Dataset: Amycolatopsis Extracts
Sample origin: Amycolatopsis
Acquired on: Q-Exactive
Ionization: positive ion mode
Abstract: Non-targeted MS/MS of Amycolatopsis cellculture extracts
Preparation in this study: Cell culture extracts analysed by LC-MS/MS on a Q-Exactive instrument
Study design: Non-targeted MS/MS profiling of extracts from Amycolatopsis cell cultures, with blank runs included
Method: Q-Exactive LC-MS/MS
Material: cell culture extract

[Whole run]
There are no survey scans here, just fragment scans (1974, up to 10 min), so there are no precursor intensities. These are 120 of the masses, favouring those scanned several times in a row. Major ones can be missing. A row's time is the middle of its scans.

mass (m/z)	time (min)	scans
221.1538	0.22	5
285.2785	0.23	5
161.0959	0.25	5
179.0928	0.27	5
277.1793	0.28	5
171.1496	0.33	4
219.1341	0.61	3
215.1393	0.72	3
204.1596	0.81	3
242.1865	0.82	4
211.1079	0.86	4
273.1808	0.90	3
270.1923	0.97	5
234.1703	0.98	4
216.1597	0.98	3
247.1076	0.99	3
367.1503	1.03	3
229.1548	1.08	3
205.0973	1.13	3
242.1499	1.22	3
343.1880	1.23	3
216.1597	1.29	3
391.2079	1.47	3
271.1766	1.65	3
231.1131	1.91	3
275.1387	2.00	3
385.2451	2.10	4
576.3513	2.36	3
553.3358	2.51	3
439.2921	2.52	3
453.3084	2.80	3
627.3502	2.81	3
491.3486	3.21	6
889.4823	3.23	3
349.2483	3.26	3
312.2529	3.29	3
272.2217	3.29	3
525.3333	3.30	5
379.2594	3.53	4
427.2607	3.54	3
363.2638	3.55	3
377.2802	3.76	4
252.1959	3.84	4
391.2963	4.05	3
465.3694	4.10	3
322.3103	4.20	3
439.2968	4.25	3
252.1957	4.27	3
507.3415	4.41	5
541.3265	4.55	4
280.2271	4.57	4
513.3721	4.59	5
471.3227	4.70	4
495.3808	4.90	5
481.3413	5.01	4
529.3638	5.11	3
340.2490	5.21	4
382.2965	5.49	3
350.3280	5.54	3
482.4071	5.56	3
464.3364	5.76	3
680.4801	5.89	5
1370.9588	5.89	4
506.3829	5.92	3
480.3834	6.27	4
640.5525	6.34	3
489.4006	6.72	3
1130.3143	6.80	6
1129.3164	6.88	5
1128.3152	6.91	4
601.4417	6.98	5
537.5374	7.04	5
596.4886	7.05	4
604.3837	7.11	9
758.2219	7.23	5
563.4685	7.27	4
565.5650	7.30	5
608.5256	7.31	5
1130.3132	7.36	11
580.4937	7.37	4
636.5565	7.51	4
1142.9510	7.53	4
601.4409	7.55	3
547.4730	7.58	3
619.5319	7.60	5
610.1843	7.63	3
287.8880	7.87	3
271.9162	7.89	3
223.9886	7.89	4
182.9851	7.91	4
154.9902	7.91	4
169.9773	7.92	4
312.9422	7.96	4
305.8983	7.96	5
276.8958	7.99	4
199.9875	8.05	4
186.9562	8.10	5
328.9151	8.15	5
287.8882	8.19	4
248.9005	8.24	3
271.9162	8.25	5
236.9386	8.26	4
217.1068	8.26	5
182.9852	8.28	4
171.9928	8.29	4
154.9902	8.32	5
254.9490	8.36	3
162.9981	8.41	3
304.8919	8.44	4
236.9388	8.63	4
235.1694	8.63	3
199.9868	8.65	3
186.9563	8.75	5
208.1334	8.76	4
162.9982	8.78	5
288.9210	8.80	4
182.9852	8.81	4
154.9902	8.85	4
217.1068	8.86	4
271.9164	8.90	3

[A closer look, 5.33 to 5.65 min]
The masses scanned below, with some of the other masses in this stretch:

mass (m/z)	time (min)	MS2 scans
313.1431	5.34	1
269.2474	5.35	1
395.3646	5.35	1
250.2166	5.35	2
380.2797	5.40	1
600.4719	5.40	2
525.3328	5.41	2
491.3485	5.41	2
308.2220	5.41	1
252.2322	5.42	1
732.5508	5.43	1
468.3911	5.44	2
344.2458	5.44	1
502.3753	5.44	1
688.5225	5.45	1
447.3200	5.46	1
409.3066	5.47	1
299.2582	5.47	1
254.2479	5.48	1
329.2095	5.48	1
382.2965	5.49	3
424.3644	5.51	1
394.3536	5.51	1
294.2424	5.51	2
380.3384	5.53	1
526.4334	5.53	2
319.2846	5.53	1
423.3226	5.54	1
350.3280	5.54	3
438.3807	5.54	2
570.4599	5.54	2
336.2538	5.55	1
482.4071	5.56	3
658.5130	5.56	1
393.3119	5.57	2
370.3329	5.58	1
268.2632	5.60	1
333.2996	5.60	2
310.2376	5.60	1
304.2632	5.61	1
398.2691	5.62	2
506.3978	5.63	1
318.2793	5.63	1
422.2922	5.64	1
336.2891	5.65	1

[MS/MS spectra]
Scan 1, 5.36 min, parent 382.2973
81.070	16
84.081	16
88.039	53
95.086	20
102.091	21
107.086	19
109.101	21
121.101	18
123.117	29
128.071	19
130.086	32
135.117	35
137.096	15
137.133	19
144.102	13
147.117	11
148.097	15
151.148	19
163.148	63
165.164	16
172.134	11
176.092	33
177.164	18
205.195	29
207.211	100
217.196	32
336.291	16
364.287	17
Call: The ion is C22H40NO4+. Confidence 1.00.
Annotated peaks:
- m/z 81.070 C6H9+
- m/z 84.081 C5H10N+
- m/z 88.039 C3H6NO2+
- m/z 95.086 C7H11+
- m/z 102.091 C5H12NO+
- m/z 107.086 C8H11+
- m/z 109.101 C8H13+
- m/z 121.101 C9H13+
- m/z 123.117 C9H15+
- m/z 128.071 C6H10NO2+
- m/z 130.086 C6H12NO2+
- m/z 135.117 C10H15+
- m/z 137.096 C9H13O+
- m/z 137.133 C10H17+
- m/z 144.102 C7H14NO2+
- m/z 147.117 C11H15+
- m/z 148.097 C6H14NO3+
- m/z 151.148 C11H19+
- m/z 163.148 C12H19+
- m/z 165.164 C12H21+
- m/z 172.134 C9H18NO2+
- m/z 176.092 C7H14NO4+
- m/z 177.164 C13H21+
- m/z 205.195 C15H25+
- m/z 207.211 C15H27+
- m/z 217.196 C16H25+
- m/z 336.291 C21H38NO2+
- m/z 364.287 C22H38NO3+

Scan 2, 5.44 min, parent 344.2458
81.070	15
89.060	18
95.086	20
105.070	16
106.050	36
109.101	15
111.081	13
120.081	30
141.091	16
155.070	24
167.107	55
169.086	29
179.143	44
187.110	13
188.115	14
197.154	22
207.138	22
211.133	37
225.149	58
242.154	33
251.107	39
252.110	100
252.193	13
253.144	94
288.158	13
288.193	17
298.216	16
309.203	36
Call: Small ions: 120.081 C8H10N+, 111.081 C7H11O+, 109.101 C8H13+, 106.050 C3H8NO3+, 105.070 C8H9+, 95.086 C7H11+, 89.060 C4H9O2+, 81.070 C6H9+. Commonly read as 120.081 (phenylalanine immonium), 89.060 (polyethylene glycol unit), though other structures fit.

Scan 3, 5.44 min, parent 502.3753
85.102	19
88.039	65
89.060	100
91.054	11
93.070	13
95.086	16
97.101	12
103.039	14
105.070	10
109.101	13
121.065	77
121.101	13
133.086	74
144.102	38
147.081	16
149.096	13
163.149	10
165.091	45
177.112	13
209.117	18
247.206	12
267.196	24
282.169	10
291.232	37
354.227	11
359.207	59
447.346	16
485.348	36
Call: The ion is C27H52NO7+. Confidence 1.00.
Annotated peaks:
- m/z 85.102 C6H13+
- m/z 91.054 C7H7+
- m/z 93.070 C7H9+
- m/z 95.086 C7H11+
- m/z 97.101 C7H13+
- m/z 103.039 C4H7O3+
- m/z 105.070 C8H9+
- m/z 109.101 C8H13+
- m/z 121.065 C8H9O+
- m/z 121.101 C9H13+
- m/z 147.081 C10H11O+
- m/z 149.096 C10H13O+
- m/z 163.149 C12H19+
- m/z 165.091 C10H13O2+
- m/z 209.117 C12H17O3+
- m/z 247.206 C17H27O+
- m/z 267.196 C16H27O3+
- m/z 359.207 C18H31O7+
- m/z 485.348 C27H49O7+

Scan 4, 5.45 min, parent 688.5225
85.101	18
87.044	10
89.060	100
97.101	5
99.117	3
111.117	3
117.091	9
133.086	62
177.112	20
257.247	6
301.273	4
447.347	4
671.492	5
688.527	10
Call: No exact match. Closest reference: Polidocanol, CCCCCCCCCCCCOCCOCCOCCOCCOCCOCCOCCOCCOCCO ([M+NH4]+ 600.4681), shifted by +88.0524 (+C4H8O2). That gives C34H70O12 ([M+NH4]+). The link is tentative.
Annotated peaks:
- m/z 85.101 C6H13+
- m/z 87.044 C4H7O2+
- m/z 89.060 C4H9O2+
- m/z 97.101 C7H13+
- m/z 99.117 C7H15+
- m/z 111.117 C8H15+
- m/z 117.091 C6H13O2+
- m/z 133.086 C6H13O3+
- m/z 177.112 C8H17O4+
- m/z 257.247 C16H33O2+
- m/z 301.273 C18H37O3+
- m/z 671.492 C34H71O12+
- m/z 688.527 C34H74NO12+ (precursor)

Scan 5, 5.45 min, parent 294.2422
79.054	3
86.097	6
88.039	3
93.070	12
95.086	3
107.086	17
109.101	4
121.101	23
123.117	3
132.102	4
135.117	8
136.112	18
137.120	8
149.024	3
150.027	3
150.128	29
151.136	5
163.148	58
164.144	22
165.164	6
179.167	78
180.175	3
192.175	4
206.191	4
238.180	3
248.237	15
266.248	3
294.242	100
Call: The ion is C18H32NO2+. Confidence 1.00. Likely class: Carboxylic acids and derivatives.
Annotated peaks:
- m/z 79.054 C6H7+
- m/z 86.097 C5H12N+
- m/z 93.070 C7H9+
- m/z 107.086 C8H11+
- m/z 109.101 C8H13+
- m/z 121.101 C9H13+
- m/z 132.102 C6H14NO2+
- m/z 135.117 C10H15+
- m/z 136.112 C9H14N+
- m/z 150.128 C10H16N+
- m/z 163.148 C12H19+
- m/z 164.144 C11H18N+
- m/z 165.164 C12H21+
- m/z 192.175 C13H22N+
- m/z 206.191 C14H24N+
- m/z 238.180 C14H24NO2+
- m/z 248.237 C17H30N+
- m/z 294.242 C18H32NO2+ (precursor)

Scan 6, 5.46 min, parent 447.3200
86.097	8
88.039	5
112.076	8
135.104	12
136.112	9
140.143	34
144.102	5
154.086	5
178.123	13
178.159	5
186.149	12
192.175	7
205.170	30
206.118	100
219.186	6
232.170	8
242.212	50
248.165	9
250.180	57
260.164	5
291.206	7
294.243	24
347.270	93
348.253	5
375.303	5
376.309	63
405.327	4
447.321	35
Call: Candidate ion formulas, none certain: C26H43N2O4+ 0.16. Small ions: 140.143 C9H18N+, 136.112 C9H14N+, 88.039 C3H6NO2+, 86.097 C5H12N+.

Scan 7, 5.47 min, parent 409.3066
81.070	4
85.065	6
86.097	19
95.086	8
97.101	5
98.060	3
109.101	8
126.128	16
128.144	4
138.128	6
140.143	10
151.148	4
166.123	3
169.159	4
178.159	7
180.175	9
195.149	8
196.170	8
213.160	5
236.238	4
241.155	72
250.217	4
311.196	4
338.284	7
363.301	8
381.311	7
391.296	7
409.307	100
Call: Ion C23H41N2O4+, likely [M+H]+ of C23H40N2O4; structure open. Confidence 0.84.
Annotated peaks:
- m/z 81.070 C6H9+
- m/z 85.065 C5H9O+
- m/z 86.097 C5H12N+
- m/z 95.086 C7H11+
- m/z 97.101 C7H13+
- m/z 98.060 C5H8NO+
- m/z 109.101 C8H13+
- m/z 126.128 C8H16N+
- m/z 128.144 C8H18N+
- m/z 138.128 C9H16N+
- m/z 140.143 C9H18N+
- m/z 151.148 C11H19+
- m/z 166.123 C10H16NO+
- m/z 169.159 C11H21O+
- m/z 178.159 C12H20N+
- m/z 180.175 C12H22N+
- m/z 195.149 C11H19N2O+
- m/z 196.170 C12H22NO+
- m/z 213.160 C11H21N2O2+
- m/z 236.238 C16H30N+
- m/z 241.155 C12H21N2O3+
- m/z 250.217 C16H28NO+
- m/z 311.196 C16H27N2O4+
- m/z 363.301 C22H39N2O2+
- m/z 381.311 C22H41N2O3+
- m/z 391.296 C23H39N2O3+
- m/z 409.307 C23H41N2O4+ (precursor)

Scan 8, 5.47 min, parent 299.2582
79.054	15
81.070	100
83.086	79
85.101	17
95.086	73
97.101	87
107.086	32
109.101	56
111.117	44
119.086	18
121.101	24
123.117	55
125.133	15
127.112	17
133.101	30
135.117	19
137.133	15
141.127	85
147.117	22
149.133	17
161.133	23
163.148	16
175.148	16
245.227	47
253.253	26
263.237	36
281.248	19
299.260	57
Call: The ion is C18H35O3+. Confidence 1.00.
Annotated peaks:
- m/z 79.054 C6H7+
- m/z 81.070 C6H9+
- m/z 83.086 C6H11+
- m/z 85.101 C6H13+
- m/z 95.086 C7H11+
- m/z 97.101 C7H13+
- m/z 107.086 C8H11+
- m/z 109.101 C8H13+
- m/z 111.117 C8H15+
- m/z 119.086 C9H11+
- m/z 121.101 C9H13+
- m/z 123.117 C9H15+
- m/z 125.133 C9H17+
- m/z 127.112 C8H15O+
- m/z 133.101 C10H13+
- m/z 135.117 C10H15+
- m/z 137.133 C10H17+
- m/z 141.127 C9H17O+
- m/z 147.117 C11H15+
- m/z 149.133 C11H17+
- m/z 161.133 C12H17+
- m/z 163.148 C12H19+
- m/z 245.227 C18H29+
- m/z 253.253 C17H33O+
- m/z 263.237 C18H31O+
- m/z 281.248 C18H33O2+
- m/z 299.260 C18H35O3+ (precursor)

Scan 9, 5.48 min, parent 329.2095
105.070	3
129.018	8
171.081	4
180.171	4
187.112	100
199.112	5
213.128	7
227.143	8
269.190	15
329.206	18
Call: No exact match. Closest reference: 1,4a-dimethyl-9-oxo-7-propan-2-yl-3,4,10,10a-tetrahydro-2H-phenanthrene-1-carboxylic acid, CC(C)c1ccc2c(c1)C(=O)CC1C(C)(C(=O)O)CCCC21C ([M+H]+ 315.1955), shifted by +14.0157 (+CH2). Formula C21H28O3, [M+H]+. The scaffold is a hypothesis.
Annotated peaks:
- m/z 171.081 C12H11O+
- m/z 187.112 C13H15O+
- m/z 199.112 C14H15O+
- m/z 213.128 C15H17O+
- m/z 227.143 C16H19O+
- m/z 269.190 C19H25O+

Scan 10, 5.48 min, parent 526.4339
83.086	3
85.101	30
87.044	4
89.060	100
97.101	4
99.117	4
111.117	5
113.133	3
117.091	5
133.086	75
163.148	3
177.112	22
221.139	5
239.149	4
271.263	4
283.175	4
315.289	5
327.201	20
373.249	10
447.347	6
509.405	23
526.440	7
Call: Ion C27H60NO8+, likely [M+NH4]+ of C27H56O8; structure open. Confidence 0.95. Likely class: Organooxygen compounds.
Structure candidates for C27H56O8 [M+NH4]+, most likely first:
- CCCCCCCCCCCCCOCCOCCOCCOCCOCCOCCOCCO, p=0.19
- CCCCCCCCCCCC(C)OCCOCCOCCOCCOCCOCCOCCO (in silico), p=0.10
- none of these, p=0.71
Annotated peaks:
- m/z 85.101 C6H13+
- m/z 87.044 C4H7O2+
- m/z 111.117 C8H15+
- m/z 117.091 C6H13O2+
- m/z 283.175 C12H27O7+
- m/z 327.201 C14H31O8+
- m/z 509.405 C27H57O8+

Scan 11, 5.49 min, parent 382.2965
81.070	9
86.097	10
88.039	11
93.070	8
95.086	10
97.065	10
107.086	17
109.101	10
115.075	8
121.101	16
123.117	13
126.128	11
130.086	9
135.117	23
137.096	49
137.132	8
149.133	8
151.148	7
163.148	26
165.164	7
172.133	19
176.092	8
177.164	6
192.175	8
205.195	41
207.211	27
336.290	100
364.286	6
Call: The ion is C22H40NO4+. Confidence 1.00.
Annotated peaks:
- m/z 81.070 C6H9+
- m/z 86.097 C5H12N+
- m/z 88.039 C3H6NO2+
- m/z 93.070 C7H9+
- m/z 95.086 C7H11+
- m/z 97.065 C6H9O+
- m/z 107.086 C8H11+
- m/z 109.101 C8H13+
- m/z 115.075 C6H11O2+
- m/z 121.101 C9H13+
- m/z 123.117 C9H15+
- m/z 126.128 C8H16N+
- m/z 130.086 C6H12NO2+
- m/z 135.117 C10H15+
- m/z 137.096 C9H13O+
- m/z 137.132 C10H17+
- m/z 149.133 C11H17+
- m/z 151.148 C11H19+
- m/z 163.148 C12H19+
- m/z 165.164 C12H21+
- m/z 172.133 C9H18NO2+
- m/z 176.092 C7H14NO4+
- m/z 177.164 C13H21+
- m/z 192.175 C13H22N+
- m/z 205.195 C15H25+
- m/z 207.211 C15H27+
- m/z 336.290 C21H38NO2+
- m/z 364.286 C22H38NO3+

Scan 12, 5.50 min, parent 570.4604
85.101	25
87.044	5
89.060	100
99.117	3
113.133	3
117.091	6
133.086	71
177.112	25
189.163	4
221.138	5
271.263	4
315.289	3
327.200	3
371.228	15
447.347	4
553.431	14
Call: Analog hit: Polidocanol | CCCCCCCCCCCCOCCOCCOCCOCCOCCOCCOCCOCCOCCO | [M+NH4]+ | delta -30.0106 | -CH2O. That gives C29H60O9 ([M+NH4]+). The formula is firmer than the structure.
Annotated peaks:
- m/z 85.101 C6H13+
- m/z 87.044 C4H7O2+
- m/z 89.060 C4H9O2+
- m/z 99.117 C7H15+
- m/z 113.133 C8H17+
- m/z 117.091 C6H13O2+
- m/z 133.086 C6H13O3+
- m/z 177.112 C8H17O4+
- m/z 221.138 C10H21O5+
- m/z 271.263 C17H35O2+
- m/z 327.200 C14H31O8+
- m/z 371.228 C16H35O9+
- m/z 553.431 C29H61O9+

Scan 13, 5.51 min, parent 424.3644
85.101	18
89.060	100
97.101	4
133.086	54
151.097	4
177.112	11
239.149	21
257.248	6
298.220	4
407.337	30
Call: Likely Laureth-5, CCCCCCCCCCCCOCCOCCOCCOCCOCCO or a close isomer (C22H46O6, [M+NH4]+). Confidence 0.82. Likely class: Organooxygen compounds.
Annotated peaks:
- m/z 85.101 C6H13+
- m/z 239.149 C10H23O6+
- m/z 407.337 C22H47O6+

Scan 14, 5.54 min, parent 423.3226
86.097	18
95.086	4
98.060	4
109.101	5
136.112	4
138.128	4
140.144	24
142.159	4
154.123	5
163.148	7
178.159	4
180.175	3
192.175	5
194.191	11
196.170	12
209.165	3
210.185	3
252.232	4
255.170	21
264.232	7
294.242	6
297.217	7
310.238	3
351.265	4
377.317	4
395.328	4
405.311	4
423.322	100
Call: Tentative composition C24H43N2O4+. Confidence 0.87.
Annotated peaks:
- m/z 86.097 C5H12N+
- m/z 95.086 C7H11+
- m/z 98.060 C5H8NO+
- m/z 109.101 C8H13+
- m/z 136.112 C9H14N+
- m/z 138.128 C9H16N+
- m/z 140.144 C9H18N+
- m/z 142.159 C9H20N+
- m/z 154.123 C9H16NO+
- m/z 163.148 C12H19+
- m/z 178.159 C12H20N+
- m/z 180.175 C12H22N+
- m/z 192.175 C13H22N+
- m/z 194.191 C13H24N+
- m/z 196.170 C12H22NO+
- m/z 209.165 C12H21N2O+
- m/z 210.185 C13H24NO+
- m/z 252.232 C16H30NO+
- m/z 255.170 C13H23N2O3+
- m/z 264.232 C17H30NO+
- m/z 294.242 C18H32NO2+
- m/z 297.217 C16H29N2O3+
- m/z 310.238 C18H32NO3+
- m/z 351.265 C20H35N2O3+
- m/z 377.317 C23H41N2O2+
- m/z 395.328 C23H43N2O3+
- m/z 405.311 C24H41N2O3+
- m/z 423.322 C24H43N2O4+ (precursor)

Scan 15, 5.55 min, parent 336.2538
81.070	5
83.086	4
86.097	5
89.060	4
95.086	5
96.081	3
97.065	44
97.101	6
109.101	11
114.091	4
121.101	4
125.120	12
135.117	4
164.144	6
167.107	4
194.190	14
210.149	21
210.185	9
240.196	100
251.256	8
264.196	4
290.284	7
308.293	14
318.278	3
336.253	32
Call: Ion C20H34NO3+, likely [M+H]+ of C20H33NO3; structure open. Confidence 0.84.
Annotated peaks:
- m/z 81.070 C6H9+
- m/z 83.086 C6H11+
- m/z 86.097 C5H12N+
- m/z 95.086 C7H11+
- m/z 97.065 C6H9O+
- m/z 97.101 C7H13+
- m/z 109.101 C8H13+
- m/z 114.091 C6H12NO+
- m/z 164.144 C11H18N+
- m/z 167.107 C10H15O2+
- m/z 194.190 C13H24N+
- m/z 210.149 C12H20NO2+
- m/z 210.185 C13H24NO+
- m/z 240.196 C14H26NO2+
- m/z 336.253 C20H34NO3+ (precursor)

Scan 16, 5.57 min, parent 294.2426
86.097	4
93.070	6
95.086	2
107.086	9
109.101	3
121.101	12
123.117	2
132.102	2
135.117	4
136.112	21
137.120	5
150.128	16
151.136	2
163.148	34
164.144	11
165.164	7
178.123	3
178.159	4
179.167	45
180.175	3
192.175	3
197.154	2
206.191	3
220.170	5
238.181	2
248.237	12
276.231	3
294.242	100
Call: The ion is C18H32NO2+. Confidence 1.00. Likely class: Carboxylic acids and derivatives.
Annotated peaks:
- m/z 86.097 C5H12N+
- m/z 93.070 C7H9+
- m/z 95.086 C7H11+
- m/z 107.086 C8H11+
- m/z 109.101 C8H13+
- m/z 121.101 C9H13+
- m/z 132.102 C6H14NO2+
- m/z 135.117 C10H15+
- m/z 136.112 C9H14N+
- m/z 150.128 C10H16N+
- m/z 163.148 C12H19+
- m/z 164.144 C11H18N+
- m/z 165.164 C12H21+
- m/z 178.123 C11H16NO+
- m/z 178.159 C12H20N+
- m/z 180.175 C12H22N+
- m/z 192.175 C13H22N+
- m/z 197.154 C12H21O2+
- m/z 206.191 C14H24N+
- m/z 220.170 C14H22NO+
- m/z 238.181 C14H24NO2+
- m/z 248.237 C17H30N+
- m/z 276.231 C18H30NO+
- m/z 294.242 C18H32NO2+ (precursor)

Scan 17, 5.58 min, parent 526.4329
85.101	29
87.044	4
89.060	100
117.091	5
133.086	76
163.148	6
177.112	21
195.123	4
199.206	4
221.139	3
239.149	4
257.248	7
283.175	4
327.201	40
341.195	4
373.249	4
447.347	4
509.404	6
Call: Ion C27H60NO8+, likely [M+NH4]+ of C27H56O8; structure open. Confidence 0.96. Likely class: Organooxygen compounds.
Structure candidates for C27H56O8 [M+NH4]+, most likely first:
- CCCCCCCCCCCCCOCCOCCOCCOCCOCCOCCOCCO, p=0.19
- CCCCCCCCCCCC(C)OCCOCCOCCOCCOCCOCCOCCO (in silico), p=0.10
- none of these, p=0.71
Annotated peaks:
- m/z 85.101 C6H13+
- m/z 87.044 C4H7O2+
- m/z 117.091 C6H13O2+
- m/z 163.148 C12H19+
- m/z 195.123 C8H19O5+
- m/z 199.206 C13H27O+
- m/z 257.248 C16H33O2+
- m/z 327.201 C14H31O8+
- m/z 509.404 C27H57O8+

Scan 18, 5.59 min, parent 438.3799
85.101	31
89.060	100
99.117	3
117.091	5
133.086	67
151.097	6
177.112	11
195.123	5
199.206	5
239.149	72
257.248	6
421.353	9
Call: Ion C23H52NO6+, likely [M+NH4]+ of C23H48O6; structure open. Confidence 0.98. Likely class: Organooxygen compounds.
Annotated peaks:
- m/z 85.101 C6H13+
- m/z 117.091 C6H13O2+
- m/z 151.097 C6H15O4+
- m/z 195.123 C8H19O5+
- m/z 199.206 C13H27O+
- m/z 239.149 C10H23O6+
- m/z 421.353 C23H49O6+

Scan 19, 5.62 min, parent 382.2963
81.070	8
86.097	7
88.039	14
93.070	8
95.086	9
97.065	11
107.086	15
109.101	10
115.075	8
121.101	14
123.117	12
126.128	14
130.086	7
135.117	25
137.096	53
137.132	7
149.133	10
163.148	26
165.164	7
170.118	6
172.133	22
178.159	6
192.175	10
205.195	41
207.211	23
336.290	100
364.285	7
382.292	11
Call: The ion is C22H40NO4+. Confidence 1.00.
Annotated peaks:
- m/z 81.070 C6H9+
- m/z 86.097 C5H12N+
- m/z 88.039 C3H6NO2+
- m/z 93.070 C7H9+
- m/z 95.086 C7H11+
- m/z 97.065 C6H9O+
- m/z 107.086 C8H11+
- m/z 109.101 C8H13+
- m/z 115.075 C6H11O2+
- m/z 121.101 C9H13+
- m/z 123.117 C9H15+
- m/z 126.128 C8H16N+
- m/z 130.086 C6H12NO2+
- m/z 135.117 C10H15+
- m/z 137.096 C9H13O+
- m/z 137.132 C10H17+
- m/z 149.133 C11H17+
- m/z 163.148 C12H19+
- m/z 165.164 C12H21+
- m/z 170.118 C9H16NO2+
- m/z 172.133 C9H18NO2+
- m/z 178.159 C12H20N+
- m/z 192.175 C13H22N+
- m/z 205.195 C15H25+
- m/z 207.211 C15H27+
- m/z 336.290 C21H38NO2+
- m/z 364.285 C22H38NO3+
- m/z 382.292 C22H40NO4+ (precursor)

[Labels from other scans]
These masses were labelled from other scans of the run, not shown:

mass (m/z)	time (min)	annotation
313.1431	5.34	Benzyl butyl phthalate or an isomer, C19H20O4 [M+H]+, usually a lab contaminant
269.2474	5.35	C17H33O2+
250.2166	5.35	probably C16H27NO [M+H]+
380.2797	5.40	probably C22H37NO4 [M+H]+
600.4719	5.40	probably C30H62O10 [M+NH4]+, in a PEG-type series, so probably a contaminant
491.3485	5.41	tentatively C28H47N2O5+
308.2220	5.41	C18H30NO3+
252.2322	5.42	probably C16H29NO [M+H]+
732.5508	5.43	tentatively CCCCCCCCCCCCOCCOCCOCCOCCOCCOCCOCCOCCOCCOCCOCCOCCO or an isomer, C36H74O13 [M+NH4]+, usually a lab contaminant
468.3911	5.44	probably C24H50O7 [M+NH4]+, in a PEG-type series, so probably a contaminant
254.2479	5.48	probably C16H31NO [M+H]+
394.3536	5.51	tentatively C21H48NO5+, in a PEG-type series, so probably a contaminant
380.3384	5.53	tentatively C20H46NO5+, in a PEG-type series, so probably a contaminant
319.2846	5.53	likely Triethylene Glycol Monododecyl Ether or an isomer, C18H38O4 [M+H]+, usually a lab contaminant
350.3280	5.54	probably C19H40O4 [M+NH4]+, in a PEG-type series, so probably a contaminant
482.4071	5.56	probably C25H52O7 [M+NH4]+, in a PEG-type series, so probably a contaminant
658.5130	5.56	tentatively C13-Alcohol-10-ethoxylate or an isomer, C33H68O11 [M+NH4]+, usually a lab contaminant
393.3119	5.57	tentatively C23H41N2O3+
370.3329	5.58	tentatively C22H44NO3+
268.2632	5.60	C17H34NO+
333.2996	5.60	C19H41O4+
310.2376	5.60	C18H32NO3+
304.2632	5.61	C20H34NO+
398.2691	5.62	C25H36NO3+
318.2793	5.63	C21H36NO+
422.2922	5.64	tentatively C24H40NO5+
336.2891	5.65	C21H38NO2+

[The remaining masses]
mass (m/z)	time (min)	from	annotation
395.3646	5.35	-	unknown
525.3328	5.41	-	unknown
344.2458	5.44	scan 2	unknown
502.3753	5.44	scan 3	C27H52NO7+
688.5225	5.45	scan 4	probably C34H70O12 [M+NH4]+
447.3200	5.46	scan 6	unknown
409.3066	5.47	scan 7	probably C23H40N2O4 [M+H]+
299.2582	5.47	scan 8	C18H35O3+
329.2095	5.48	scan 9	probably C21H28O3 [M+H]+
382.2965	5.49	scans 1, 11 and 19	C22H40NO4+
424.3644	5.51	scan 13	likely Laureth-5 or an isomer, C22H46O6 [M+NH4]+, usually a lab contaminant
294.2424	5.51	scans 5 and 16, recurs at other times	C18H32NO2+ (perhaps background, or a peak's tail)
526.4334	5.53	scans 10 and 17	probably C27H56O8 [M+NH4]+, in a PEG-type series, so probably a contaminant
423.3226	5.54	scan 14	tentatively C24H43N2O4+
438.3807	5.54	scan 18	probably C23H48O6 [M+NH4]+, in a PEG-type series, so probably a contaminant
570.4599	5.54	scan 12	probably C29H60O9 [M+NH4]+, in a PEG-type series, so probably a contaminant
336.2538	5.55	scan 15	probably C20H33NO3 [M+H]+
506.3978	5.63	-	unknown